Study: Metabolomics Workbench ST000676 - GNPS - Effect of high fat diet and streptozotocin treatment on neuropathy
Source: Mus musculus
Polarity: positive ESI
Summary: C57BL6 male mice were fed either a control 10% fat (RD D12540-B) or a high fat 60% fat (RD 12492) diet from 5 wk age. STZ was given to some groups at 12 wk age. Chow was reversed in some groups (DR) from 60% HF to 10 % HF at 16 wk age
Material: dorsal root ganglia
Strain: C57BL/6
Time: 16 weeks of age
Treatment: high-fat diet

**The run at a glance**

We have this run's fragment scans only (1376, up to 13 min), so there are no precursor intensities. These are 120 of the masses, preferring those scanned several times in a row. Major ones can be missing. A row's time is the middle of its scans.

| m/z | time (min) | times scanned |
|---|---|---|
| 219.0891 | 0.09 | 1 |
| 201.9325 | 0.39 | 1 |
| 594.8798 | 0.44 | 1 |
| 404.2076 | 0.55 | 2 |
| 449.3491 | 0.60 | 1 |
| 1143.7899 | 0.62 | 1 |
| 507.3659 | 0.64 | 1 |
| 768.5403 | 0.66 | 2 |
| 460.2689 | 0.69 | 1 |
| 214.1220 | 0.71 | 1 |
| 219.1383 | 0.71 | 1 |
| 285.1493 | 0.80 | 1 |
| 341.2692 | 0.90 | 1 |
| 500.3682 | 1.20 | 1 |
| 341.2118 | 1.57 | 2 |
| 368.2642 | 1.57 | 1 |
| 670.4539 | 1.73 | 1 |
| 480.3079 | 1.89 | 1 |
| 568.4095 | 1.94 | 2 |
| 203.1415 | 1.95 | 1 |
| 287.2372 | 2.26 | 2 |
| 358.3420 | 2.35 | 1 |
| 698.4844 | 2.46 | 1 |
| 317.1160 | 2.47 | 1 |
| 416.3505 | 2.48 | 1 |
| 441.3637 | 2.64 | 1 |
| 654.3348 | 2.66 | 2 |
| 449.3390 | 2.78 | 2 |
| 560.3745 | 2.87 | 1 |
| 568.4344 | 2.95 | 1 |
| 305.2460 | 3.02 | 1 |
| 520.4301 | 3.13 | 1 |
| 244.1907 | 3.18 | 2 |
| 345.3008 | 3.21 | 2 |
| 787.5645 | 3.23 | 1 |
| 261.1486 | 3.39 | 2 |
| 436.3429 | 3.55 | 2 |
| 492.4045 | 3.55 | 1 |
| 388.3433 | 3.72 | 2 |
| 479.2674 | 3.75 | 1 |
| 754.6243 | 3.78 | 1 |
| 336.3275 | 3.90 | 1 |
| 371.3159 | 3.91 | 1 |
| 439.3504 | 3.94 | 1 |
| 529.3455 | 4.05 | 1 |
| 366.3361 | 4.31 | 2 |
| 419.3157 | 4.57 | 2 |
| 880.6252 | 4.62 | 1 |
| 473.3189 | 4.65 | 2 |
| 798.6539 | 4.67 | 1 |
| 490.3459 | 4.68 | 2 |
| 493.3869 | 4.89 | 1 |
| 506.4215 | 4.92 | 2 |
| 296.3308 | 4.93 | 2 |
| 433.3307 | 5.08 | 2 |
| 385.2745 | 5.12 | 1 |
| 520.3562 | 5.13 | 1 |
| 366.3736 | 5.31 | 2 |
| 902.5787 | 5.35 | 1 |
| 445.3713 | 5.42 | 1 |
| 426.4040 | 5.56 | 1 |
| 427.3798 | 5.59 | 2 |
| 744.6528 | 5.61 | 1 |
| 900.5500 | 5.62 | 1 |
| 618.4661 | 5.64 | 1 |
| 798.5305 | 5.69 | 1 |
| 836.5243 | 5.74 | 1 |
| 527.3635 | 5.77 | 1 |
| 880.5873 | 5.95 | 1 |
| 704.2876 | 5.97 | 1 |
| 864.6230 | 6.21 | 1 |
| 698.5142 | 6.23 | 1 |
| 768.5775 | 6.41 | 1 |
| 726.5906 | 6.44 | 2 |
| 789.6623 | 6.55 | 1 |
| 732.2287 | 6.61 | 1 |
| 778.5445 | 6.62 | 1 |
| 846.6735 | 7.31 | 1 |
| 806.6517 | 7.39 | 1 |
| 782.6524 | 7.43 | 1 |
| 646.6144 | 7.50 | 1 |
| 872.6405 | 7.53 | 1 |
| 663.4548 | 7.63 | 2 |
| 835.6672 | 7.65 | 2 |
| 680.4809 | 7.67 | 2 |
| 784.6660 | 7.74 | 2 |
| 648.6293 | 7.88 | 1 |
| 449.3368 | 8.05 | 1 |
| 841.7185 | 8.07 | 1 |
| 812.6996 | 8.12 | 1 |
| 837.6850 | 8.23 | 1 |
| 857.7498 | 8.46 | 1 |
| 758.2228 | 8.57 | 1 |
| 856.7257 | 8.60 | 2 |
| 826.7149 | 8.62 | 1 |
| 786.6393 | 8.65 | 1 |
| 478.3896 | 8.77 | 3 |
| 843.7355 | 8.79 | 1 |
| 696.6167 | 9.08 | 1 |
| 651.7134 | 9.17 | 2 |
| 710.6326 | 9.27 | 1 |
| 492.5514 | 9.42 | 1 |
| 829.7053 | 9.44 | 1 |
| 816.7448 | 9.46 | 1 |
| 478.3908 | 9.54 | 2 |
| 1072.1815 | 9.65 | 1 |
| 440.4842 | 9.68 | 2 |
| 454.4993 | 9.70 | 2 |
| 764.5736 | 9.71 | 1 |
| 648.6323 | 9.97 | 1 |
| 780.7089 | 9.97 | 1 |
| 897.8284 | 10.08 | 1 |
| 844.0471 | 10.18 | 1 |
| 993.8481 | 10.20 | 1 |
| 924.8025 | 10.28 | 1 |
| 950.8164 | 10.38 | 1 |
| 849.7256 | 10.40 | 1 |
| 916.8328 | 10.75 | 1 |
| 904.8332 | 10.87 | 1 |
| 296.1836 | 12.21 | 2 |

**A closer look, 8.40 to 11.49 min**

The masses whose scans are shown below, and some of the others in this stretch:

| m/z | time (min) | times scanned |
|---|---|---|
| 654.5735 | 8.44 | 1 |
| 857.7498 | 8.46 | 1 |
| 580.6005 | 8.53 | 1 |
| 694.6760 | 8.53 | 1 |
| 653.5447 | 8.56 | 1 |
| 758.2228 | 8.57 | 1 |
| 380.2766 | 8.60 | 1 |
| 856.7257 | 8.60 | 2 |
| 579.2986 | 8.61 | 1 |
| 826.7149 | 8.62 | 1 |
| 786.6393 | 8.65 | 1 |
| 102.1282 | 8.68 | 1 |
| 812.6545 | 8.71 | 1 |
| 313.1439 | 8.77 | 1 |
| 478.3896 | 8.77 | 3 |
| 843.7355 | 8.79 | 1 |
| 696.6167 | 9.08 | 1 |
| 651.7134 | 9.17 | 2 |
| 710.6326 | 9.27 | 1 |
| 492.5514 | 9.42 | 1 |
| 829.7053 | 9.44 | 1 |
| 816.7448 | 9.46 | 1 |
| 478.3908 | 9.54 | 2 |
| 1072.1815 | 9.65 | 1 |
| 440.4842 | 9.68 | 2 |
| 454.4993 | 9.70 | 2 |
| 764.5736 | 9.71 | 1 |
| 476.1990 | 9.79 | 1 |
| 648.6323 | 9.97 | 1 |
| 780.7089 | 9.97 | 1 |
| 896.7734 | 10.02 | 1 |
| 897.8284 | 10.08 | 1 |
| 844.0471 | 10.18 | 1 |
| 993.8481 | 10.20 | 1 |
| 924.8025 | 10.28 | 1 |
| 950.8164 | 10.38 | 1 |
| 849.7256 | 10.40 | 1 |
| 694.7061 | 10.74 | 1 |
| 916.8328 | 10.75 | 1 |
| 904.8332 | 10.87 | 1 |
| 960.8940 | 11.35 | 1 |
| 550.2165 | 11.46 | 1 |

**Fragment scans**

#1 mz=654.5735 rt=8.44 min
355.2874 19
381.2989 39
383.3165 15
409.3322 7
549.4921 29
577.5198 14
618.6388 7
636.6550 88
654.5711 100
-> The ion is C39H76NO6+.

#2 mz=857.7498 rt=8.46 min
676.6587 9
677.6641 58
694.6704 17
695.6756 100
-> A weak lead: HexCer 44:1;O2, C50H97NO8, [M+NH4]+. This scan alone may not settle the call.

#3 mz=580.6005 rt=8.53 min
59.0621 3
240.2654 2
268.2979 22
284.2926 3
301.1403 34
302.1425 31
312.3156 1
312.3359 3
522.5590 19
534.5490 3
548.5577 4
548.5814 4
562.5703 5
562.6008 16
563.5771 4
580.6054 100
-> Fragment formulas: 563.5771 C38H75O2+, 522.5590 C35H72NO+, 284.2926 C18H38NO+, 268.2979 C18H38N+. Best ion formula, uncertain: C38H78NO2+.

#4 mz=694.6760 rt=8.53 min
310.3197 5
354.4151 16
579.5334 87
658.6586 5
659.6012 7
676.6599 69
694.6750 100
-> Formula candidates: C44H88NO4+ 0.23.

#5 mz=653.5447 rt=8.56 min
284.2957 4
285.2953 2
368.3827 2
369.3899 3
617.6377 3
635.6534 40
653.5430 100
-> Best ion formula, uncertain: C41H74NaO4+. Another ion of the same compound would help confirm this.

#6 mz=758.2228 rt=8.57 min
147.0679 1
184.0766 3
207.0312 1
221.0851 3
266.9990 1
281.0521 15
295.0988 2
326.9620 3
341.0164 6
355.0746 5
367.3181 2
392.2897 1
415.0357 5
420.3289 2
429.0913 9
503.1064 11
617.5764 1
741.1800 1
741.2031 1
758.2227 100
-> Likely siloxane background ion.

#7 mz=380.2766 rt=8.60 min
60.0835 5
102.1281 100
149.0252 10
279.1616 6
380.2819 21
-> Formula candidates: C17H38N3O6+ 0.11. Fragments with one fitting formula: 102.1281 C6H16N+.

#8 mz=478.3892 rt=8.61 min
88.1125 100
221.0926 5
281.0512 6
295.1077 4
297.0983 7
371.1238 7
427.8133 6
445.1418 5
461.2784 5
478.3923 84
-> Best ion formula, uncertain: C29H52NO4+. Likely class: Steroids and steroid derivatives. This scan alone may not settle the call.

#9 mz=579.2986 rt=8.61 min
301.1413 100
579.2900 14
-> Best ion formula, uncertain: C32H44NaO8+. This scan alone may not settle the call.

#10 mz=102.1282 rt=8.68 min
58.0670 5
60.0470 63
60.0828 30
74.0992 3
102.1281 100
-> Best ion formula, uncertain: C6H16N+.

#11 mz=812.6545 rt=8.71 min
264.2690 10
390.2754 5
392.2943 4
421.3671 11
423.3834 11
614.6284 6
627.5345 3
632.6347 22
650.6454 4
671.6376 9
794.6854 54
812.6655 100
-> The ion is C47H91NO7P+.

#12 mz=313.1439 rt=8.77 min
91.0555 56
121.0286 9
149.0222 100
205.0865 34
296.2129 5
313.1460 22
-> Assigned product ions: 205.0865 C12H13O3+, 149.0222 C8H5O3+, 121.0286 C7H5O2+. Likely Benzyl butyl phthalate, CCCCOC(=O)c1ccccc1C(=O)OCc1ccccc1 or a close isomer (C19H20O4, [M+H]+). Likely class: Benzene and substituted derivatives.
Possible structures for C19H20O4 [M+H]+ (probability):
- Benzyl butyl phthalate, CCCCOC(=O)c1ccccc1C(=O)OCc1ccccc1: 0.45
- something else: 0.55

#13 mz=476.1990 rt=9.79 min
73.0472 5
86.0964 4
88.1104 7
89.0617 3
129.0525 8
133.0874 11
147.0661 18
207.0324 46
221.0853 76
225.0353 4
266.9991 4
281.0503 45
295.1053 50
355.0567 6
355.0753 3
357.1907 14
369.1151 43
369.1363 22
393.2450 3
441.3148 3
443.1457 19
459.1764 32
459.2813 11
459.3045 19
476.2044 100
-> Likely siloxane background ion.

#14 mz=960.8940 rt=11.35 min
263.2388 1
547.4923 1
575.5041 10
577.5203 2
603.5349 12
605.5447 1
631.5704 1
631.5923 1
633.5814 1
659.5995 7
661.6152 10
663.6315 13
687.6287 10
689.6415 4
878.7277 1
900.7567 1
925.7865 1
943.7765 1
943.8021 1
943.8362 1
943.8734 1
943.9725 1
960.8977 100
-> [M+NH4]+ of TG 58:2, C61H114O6 (rule-based lipid annotation).

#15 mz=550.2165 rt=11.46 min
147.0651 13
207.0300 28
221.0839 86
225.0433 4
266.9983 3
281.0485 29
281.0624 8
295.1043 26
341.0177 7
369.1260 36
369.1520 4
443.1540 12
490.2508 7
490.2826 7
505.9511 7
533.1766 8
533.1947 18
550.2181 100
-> Likely siloxane background ion.

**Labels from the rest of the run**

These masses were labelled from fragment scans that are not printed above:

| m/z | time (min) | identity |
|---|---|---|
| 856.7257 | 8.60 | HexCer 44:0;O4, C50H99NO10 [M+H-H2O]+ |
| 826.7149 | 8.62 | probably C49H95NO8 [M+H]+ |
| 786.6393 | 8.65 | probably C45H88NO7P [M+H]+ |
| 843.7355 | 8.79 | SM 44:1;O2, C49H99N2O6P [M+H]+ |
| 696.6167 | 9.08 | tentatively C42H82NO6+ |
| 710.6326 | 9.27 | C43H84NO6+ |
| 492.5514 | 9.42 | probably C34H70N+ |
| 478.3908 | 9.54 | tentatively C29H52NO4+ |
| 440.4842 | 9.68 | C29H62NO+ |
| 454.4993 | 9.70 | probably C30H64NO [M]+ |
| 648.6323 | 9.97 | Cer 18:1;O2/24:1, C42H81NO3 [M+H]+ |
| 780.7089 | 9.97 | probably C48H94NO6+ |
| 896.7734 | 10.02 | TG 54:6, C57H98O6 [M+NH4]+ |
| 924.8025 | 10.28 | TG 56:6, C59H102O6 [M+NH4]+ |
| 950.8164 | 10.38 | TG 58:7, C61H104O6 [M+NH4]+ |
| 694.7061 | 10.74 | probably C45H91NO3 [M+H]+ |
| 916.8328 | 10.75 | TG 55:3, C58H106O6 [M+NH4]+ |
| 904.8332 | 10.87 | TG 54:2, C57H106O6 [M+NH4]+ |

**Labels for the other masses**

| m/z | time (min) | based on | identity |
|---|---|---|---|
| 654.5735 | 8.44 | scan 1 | C39H76NO6+ |
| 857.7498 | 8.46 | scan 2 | tentatively HexCer 44:1;O2, C50H97NO8 [M+NH4]+ |
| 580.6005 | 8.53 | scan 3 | tentatively C38H78NO2+ |
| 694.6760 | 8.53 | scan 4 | unknown |
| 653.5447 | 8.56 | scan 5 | tentatively C41H74NaO4+ |
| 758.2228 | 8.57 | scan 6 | probably a siloxane background ion |
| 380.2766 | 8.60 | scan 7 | unknown |
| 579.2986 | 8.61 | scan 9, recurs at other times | tentatively C32H44NaO8+ (perhaps background, or a peak's tail) |
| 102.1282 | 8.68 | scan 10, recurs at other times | tentatively C6H16N+ (perhaps background, or a peak's tail) |
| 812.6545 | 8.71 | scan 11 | C47H91NO7P+ |
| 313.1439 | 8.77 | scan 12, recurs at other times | likely Benzyl butyl phthalate or an isomer, C19H20O4 [M+H]+, usually a lab contaminant (perhaps background, or a peak's tail) |
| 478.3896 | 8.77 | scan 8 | tentatively C29H52NO4+ |
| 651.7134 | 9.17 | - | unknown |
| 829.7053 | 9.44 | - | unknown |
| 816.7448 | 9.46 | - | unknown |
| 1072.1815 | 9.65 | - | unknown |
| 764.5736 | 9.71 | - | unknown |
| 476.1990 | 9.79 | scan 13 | probably a siloxane background ion |
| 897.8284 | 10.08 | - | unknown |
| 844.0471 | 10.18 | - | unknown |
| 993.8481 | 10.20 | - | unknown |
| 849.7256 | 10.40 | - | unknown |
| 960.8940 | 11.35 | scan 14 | TG 58:2, C61H114O6 [M+NH4]+ |
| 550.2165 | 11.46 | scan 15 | probably a siloxane background ion |